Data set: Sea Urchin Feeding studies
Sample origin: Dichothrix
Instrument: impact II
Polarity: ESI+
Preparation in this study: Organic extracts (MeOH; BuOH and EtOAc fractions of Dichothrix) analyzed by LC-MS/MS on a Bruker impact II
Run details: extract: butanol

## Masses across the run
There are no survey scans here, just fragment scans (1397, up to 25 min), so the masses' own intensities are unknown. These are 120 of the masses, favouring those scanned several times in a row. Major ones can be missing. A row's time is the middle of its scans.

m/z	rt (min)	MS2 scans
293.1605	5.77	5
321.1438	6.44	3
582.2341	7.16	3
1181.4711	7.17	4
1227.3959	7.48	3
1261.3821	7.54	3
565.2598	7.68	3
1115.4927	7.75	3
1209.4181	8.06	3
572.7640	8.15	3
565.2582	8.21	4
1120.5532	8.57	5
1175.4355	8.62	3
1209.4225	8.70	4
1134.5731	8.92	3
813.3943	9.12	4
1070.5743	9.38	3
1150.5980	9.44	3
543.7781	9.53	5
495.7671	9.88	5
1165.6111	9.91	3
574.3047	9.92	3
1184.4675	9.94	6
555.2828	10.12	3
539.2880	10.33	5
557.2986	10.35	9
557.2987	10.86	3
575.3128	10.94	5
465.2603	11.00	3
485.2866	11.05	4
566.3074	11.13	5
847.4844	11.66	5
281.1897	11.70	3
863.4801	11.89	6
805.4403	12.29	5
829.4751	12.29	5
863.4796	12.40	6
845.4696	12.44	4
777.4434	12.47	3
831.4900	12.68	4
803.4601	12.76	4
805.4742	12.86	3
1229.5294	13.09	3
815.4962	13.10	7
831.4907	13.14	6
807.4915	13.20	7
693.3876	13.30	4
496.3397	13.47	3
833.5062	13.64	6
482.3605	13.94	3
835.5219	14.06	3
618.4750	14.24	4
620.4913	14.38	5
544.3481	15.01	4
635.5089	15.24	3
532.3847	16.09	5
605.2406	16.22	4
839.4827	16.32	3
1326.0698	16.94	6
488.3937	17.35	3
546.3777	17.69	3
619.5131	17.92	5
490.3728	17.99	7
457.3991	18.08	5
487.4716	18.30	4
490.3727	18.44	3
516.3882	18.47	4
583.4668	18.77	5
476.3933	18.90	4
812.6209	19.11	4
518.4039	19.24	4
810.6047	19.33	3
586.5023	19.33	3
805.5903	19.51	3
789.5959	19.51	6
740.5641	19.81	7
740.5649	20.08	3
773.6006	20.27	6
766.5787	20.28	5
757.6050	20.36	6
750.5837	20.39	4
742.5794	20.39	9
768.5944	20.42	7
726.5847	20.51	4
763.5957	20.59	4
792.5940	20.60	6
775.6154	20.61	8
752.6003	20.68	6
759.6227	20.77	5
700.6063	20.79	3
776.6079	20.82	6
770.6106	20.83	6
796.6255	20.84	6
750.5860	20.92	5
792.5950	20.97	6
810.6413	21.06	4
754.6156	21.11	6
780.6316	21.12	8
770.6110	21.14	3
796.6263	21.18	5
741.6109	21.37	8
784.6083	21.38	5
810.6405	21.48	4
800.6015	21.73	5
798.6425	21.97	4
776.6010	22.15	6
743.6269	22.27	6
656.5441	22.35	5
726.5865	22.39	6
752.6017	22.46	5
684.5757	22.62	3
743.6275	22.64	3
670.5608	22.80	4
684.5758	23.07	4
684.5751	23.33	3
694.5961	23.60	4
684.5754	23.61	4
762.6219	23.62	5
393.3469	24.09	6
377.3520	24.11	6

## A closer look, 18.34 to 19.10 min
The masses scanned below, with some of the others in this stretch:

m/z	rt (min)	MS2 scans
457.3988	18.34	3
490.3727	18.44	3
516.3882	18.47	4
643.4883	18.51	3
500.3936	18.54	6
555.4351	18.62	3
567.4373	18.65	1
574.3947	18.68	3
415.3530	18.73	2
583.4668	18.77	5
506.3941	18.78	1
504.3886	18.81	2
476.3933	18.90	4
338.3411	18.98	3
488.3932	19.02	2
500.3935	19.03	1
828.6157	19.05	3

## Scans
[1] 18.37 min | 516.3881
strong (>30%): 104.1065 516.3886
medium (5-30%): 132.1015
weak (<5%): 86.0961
[M+H]+ of C28H53NO7; a weak lead is LDGCC 18:1, CCCCCCCCC=CCCCCCCCC(=O)OCC(O)COC(OCC[N+](C)(C)C)C(=O)[O-] or something close to it.
Peak assignments: 516.3886 C28H54NO7+ precursor; 132.1015 C6H14NO2+; 104.1065 C5H14NO+

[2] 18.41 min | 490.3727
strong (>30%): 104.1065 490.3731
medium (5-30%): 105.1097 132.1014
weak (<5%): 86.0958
[M+H]+ of C26H51NO7; a weak lead is LDGCC 16:0, CCCCCCCCCCCCCCCC(=O)OCC(O)COC(OCC[N+](C)(C)C)C(=O)[O-] or something close to it.
Peak assignments: 490.3731 C26H52NO7+ precursor; 132.1014 C6H14NO2+; 104.1065 C5H14NO+; 86.0958 C5H12N+

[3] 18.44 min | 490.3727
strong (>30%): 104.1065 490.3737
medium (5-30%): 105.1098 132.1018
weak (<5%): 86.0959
[M+H]+ of C26H51NO7; a weak lead is LDGCC 16:0, CCCCCCCCCCCCCCCC(=O)OCC(O)COC(OCC[N+](C)(C)C)C(=O)[O-] or something close to it.
Peak assignments: 490.3737 C26H52NO7+ precursor; 132.1018 C6H14NO2+; 104.1065 C5H14NO+

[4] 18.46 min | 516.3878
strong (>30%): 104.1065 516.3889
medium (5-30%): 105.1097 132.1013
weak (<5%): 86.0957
[M+H]+ of C28H53NO7; a weak lead is LDGCC 18:1, CCCCCCCCC=CCCCCCCCC(=O)OCC(O)COC(OCC[N+](C)(C)C)C(=O)[O-] or something close to it.
Peak assignments: 516.3889 C28H54NO7+ precursor; 132.1013 C6H14NO2+; 104.1065 C5H14NO+; 86.0957 C5H12N+

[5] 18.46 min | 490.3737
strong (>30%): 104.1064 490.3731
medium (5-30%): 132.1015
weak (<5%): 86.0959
[M+H]+ of C26H51NO7; a weak lead is LDGCC 16:0, CCCCCCCCCCCCCCCC(=O)OCC(O)COC(OCC[N+](C)(C)C)C(=O)[O-] or something close to it.
Peak assignments: 490.3731 C26H52NO7+ precursor; 132.1015 C6H14NO2+; 104.1064 C5H14NO+

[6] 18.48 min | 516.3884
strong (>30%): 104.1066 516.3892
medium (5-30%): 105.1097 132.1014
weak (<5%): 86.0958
[M+H]+ of C28H53NO7; a weak lead is LDGCC 18:1, CCCCCCCCC=CCCCCCCCC(=O)OCC(O)COC(OCC[N+](C)(C)C)C(=O)[O-] or something close to it.
Peak assignments: 516.3892 C28H54NO7+ precursor; 132.1014 C6H14NO2+; 104.1066 C5H14NO+; 86.0958 C5H12N+

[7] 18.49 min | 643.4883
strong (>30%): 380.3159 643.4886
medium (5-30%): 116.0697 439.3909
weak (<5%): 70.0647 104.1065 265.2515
Fragments with one fitting formula: 116.0697 C5H10NO2+, 104.1065 C5H14NO+, 70.0647 C4H8N+. No confident formula. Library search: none.

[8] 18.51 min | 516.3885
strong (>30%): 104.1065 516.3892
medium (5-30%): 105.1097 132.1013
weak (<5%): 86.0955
[M+H]+ of C28H53NO7; a weak lead is LDGCC 18:1, CCCCCCCCC=CCCCCCCCC(=O)OCC(O)COC(OCC[N+](C)(C)C)C(=O)[O-] or something close to it.
Peak assignments: 516.3892 C28H54NO7+ precursor; 132.1013 C6H14NO2+; 104.1065 C5H14NO+; 86.0955 C5H12N+

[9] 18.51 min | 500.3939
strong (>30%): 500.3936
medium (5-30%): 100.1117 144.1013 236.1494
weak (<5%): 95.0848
Composition C28H54NO6+; not identified further. Likely class: Glycerolipids.
Peak assignments: 500.3936 C28H54NO6+ precursor; 236.1494 C10H22NO5+; 144.1013 C7H14NO2+; 100.1117 C6H14N+; 95.0848 C7H11+

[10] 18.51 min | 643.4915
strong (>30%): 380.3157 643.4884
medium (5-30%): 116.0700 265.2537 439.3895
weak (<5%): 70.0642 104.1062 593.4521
Fragments with one fitting formula: 116.0700 C5H10NO2+, 104.1062 C5H14NO+, 70.0642 C4H8N+. Candidate ion formulas, none certain: C35H67N2O8+ 0.09. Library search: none.

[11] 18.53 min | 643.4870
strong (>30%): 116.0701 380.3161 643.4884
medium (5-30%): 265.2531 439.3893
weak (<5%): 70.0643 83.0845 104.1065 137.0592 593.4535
Fragments with one fitting formula: 116.0701 C5H10NO2+, 104.1065 C5H14NO+, 70.0643 C4H8N+. Candidate ion formulas, none certain: C35H67N2O8+ 0.28. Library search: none.

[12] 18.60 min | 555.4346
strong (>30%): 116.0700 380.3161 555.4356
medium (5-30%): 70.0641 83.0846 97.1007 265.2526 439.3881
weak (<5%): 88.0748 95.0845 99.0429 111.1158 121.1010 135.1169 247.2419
Composition C31H59N2O6+; not identified further. Likely class: Carboxylic acids and derivatives.
Peak assignments: 555.4356 C31H59N2O6+ precursor; 439.3881 C26H51N2O3+; 380.3161 C23H42NO3+; 265.2526 C18H33O+; 121.1010 C9H13+; 116.0700 C5H10NO2+; 111.1158 C8H15+; 99.0429 C5H7O2+; 97.1007 C7H13+; 95.0845 C7H11+; 88.0748 C4H10NO+; 83.0846 C6H11+; 70.0641 C4H8N+

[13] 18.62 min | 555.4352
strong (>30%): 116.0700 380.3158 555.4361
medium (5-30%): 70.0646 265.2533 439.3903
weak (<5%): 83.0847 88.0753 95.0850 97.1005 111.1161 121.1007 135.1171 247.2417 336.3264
Composition C31H59N2O6+; not identified further. Likely class: Carboxylic acids and derivatives.
Peak assignments: 555.4361 C31H59N2O6+ precursor; 439.3903 C26H51N2O3+; 380.3158 C23H42NO3+; 336.3264 C22H42NO+; 265.2533 C18H33O+; 135.1171 C10H15+; 121.1007 C9H13+; 116.0700 C5H10NO2+; 111.1161 C8H15+; 97.1005 C7H13+; 95.0850 C7H11+; 88.0753 C4H10NO+; 83.0847 C6H11+; 70.0646 C4H8N+

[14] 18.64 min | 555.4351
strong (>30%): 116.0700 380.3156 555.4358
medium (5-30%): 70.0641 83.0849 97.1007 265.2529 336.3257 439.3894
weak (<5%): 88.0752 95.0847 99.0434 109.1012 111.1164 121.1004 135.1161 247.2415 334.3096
Composition C31H59N2O6+; not identified further. Likely class: Carboxylic acids and derivatives.
Peak assignments: 555.4358 C31H59N2O6+ precursor; 439.3894 C26H51N2O3+; 380.3156 C23H42NO3+; 336.3257 C22H42NO+; 334.3096 C22H40NO+; 265.2529 C18H33O+; 121.1004 C9H13+; 116.0700 C5H10NO2+; 99.0434 C5H7O2+; 97.1007 C7H13+; 95.0847 C7H11+; 83.0849 C6H11+; 70.0641 C4H8N+

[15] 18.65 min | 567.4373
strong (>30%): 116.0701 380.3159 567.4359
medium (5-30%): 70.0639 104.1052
Ion formula probably C32H59N2O6+.
Possible structures for C32H58N2O6 [M+H]+ (probability): 37% CCCCCCCCC=CCCCCCCCC(=O)NCCC(CNC(=O)C1OC(C)(C)OCC1(C)C)C(=O)O; 63% something else
Peak assignments: 567.4359 C32H59N2O6+ precursor; 380.3159 C23H42NO3+; 116.0701 C5H10NO2+

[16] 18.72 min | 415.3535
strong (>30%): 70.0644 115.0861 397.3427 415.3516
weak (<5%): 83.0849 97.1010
C23H47N2O4+; most likely C23H46N2O4 as [M+H]+. No structure assigned. Likely class: Carboxylic acids and derivatives.
Possible structures for C23H46N2O4 [M+H]+ (probability): 26% 3-hydroxyoctadecanoyl ornithine, CCCCCCCCCCCCCCCC(O)CC(=O)NC(CCCN)C(=O)O; 6% CCCCCCC(O)CCCCCCCCCCC(=O)NC(CCCN)C(=O)O (in silico); 68% something else
Peak assignments: 415.3516 C23H47N2O4+ precursor; 397.3427 C23H45N2O3+; 115.0861 C5H11N2O+; 97.1010 C7H13+; 83.0849 C6H11+; 70.0644 C4H8N+

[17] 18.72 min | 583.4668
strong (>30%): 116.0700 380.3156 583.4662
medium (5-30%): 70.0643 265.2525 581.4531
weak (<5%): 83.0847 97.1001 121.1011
Candidate ion formulas, none certain: C33H63N2O6+ 0.52. If C33H63N2O6+: fragments: 380.3156 C23H42NO3+, 265.2525 C18H33O+, 121.1011 C9H13+, 116.0700 C5H10NO2+, 97.1001 C7H13+, 83.0847 C6H11+, 70.0643 C4H8N+. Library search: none.

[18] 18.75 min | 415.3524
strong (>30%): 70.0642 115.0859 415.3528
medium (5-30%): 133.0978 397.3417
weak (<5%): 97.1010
C23H47N2O4+; most likely C23H46N2O4 as [M+H]+. No structure assigned. Likely class: Carboxylic acids and derivatives.
Possible structures for C23H46N2O4 [M+H]+ (probability): 26% 3-hydroxyoctadecanoyl ornithine, CCCCCCCCCCCCCCCC(O)CC(=O)NC(CCCN)C(=O)O; 6% CCCCCCC(O)CCCCCCCCCCC(=O)NC(CCCN)C(=O)O (in silico); 68% something else
Peak assignments: 415.3528 C23H47N2O4+ precursor; 397.3417 C23H45N2O3+; 133.0978 C5H13N2O2+; 115.0859 C5H11N2O+; 97.1010 C7H13+; 70.0642 C4H8N+

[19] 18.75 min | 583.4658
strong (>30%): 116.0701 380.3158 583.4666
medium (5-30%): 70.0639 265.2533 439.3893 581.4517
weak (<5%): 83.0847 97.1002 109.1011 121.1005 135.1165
Fragments with one fitting formula: 116.0701 C5H10NO2+, 97.1002 C7H13+, 83.0847 C6H11+. Candidate ion formulas, none certain: C33H63N2O6+ 0.28. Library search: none.

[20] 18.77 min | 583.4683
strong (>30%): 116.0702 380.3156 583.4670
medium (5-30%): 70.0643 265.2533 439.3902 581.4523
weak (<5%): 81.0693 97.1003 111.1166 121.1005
Fragments with one fitting formula: 116.0702 C5H10NO2+, 97.1003 C7H13+, 81.0693 C6H9+, 70.0643 C4H8N+. Candidate ion formulas, none certain: C33H63N2O6+ 0.41. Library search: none.

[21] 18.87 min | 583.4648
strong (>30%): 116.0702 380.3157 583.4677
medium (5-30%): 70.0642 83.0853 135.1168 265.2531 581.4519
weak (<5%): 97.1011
Fragments with one fitting formula: 135.1168 C10H15+, 116.0702 C5H10NO2+, 97.1011 C7H13+, 83.0853 C6H11+, 70.0642 C4H8N+. Candidate ion formulas, none certain: C33H63N2O6+ 0.10. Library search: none.

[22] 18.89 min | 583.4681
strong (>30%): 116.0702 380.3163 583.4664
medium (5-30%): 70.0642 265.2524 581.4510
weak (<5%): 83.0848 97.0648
Fragments with one fitting formula: 116.0702 C5H10NO2+, 70.0642 C4H8N+. Candidate ion formulas, none certain: C33H63N2O6+ 0.44. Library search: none.

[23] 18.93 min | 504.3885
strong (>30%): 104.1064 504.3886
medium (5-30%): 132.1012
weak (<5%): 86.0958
Fragments with one fitting formula: 104.1064 C5H14NO+. Commonly read as 104.1064 (choline), though other structures fit. Candidate ion formulas, none certain: C27H54NO7+ 0.83. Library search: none.

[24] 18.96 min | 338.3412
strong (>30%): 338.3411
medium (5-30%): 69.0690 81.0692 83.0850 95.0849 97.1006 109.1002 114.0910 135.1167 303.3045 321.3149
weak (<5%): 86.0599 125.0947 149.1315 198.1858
Tentative: FA 22:1 amide (C22H43NO, [M+H]+). (fatty acid amide).
Peak assignments: 338.3411 C22H44NO+ precursor; 321.3149 C22H41O+; 303.3045 C22H39+; 149.1315 C11H17+; 135.1167 C10H15+; 114.0910 C6H12NO+; 109.1002 C8H13+; 97.1006 C7H13+; 95.0849 C7H11+; 83.0850 C6H11+; 81.0692 C6H9+; 69.0690 C5H9+

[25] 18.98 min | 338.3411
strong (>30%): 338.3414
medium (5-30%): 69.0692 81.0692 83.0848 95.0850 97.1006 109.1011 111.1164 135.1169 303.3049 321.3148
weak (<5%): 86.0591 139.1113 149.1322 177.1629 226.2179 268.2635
[M+H]+ of C22H43NO. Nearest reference: FA 22:1 amide; the fit is partial. The chain is known only by its carbons and double bonds. Compound class: fatty acid amide.
Peak assignments: 338.3414 C22H44NO+ precursor; 321.3148 C22H41O+; 303.3049 C22H39+; 149.1322 C11H17+; 135.1169 C10H15+; 111.1164 C8H15+; 109.1011 C8H13+; 97.1006 C7H13+; 95.0850 C7H11+; 83.0848 C6H11+; 81.0692 C6H9+; 69.0692 C5H9+

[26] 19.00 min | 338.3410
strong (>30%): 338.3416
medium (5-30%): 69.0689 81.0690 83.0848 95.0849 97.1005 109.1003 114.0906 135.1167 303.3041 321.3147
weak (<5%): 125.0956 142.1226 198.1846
Tentative: FA 22:1 amide (C22H43NO, [M+H]+). (fatty acid amide).
Peak assignments: 338.3416 C22H44NO+ precursor; 321.3147 C22H41O+; 303.3041 C22H39+; 135.1167 C10H15+; 114.0906 C6H12NO+; 109.1003 C8H13+; 97.1005 C7H13+; 95.0849 C7H11+; 83.0848 C6H11+; 81.0690 C6H9+; 69.0689 C5H9+

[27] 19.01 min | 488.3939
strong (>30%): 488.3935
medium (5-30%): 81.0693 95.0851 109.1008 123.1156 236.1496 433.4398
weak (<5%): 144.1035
Ion formula probably C27H54NO6+.
Peak assignments: 488.3935 C27H54NO6+ precursor; 236.1496 C10H22NO5+; 123.1156 C9H15+; 109.1008 C8H13+; 95.0851 C7H11+; 81.0693 C6H9+

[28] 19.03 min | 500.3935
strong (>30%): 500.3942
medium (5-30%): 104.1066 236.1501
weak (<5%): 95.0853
Composition C28H54NO6+; not identified further. Another ion of the same compound would help confirm this.

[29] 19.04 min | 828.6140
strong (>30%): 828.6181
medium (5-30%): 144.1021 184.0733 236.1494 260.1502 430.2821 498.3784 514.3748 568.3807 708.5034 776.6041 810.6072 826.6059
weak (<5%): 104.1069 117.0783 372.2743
Fragments with one fitting formula: 144.1021 C7H14NO2+, 104.1069 C5H14NO+. No confident formula. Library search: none.

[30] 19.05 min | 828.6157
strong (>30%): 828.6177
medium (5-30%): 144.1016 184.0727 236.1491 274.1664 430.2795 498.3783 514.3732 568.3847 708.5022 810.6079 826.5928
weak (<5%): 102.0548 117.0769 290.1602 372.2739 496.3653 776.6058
Fragments with one fitting formula: 144.1016 C7H14NO2+, 102.0548 C4H8NO2+. No confident formula. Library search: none.

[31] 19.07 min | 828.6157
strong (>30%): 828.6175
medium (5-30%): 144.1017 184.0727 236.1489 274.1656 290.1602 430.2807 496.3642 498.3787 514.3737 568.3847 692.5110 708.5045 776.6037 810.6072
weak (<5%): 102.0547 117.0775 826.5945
Precursor loses H2O to 810.6072. Fragments with one fitting formula: 144.1017 C7H14NO2+, 102.0547 C4H8NO2+. No confident formula. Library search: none.

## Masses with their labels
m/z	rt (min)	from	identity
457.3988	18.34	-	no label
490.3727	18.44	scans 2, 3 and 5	tentatively LDGCC 16:0 or an isomer, C26H51NO7 [M+H]+
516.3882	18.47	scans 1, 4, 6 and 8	tentatively LDGCC 18:1 or an isomer, C28H53NO7 [M+H]+
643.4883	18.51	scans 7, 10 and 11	no label
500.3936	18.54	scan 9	C28H54NO6+
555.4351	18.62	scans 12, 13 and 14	C31H59N2O6+
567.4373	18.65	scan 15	tentatively C32H59N2O6+
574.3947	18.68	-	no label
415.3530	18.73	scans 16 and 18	probably C23H46N2O4 [M+H]+
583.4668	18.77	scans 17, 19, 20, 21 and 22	no label
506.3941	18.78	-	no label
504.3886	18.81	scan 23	no label
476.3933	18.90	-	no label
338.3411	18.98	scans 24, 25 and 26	tentatively FA 22:1 amide or an isomer, C22H43NO [M+H]+, usually a lab contaminant
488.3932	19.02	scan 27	tentatively C27H54NO6+
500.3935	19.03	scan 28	probably C28H54NO6+
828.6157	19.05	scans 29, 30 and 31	no label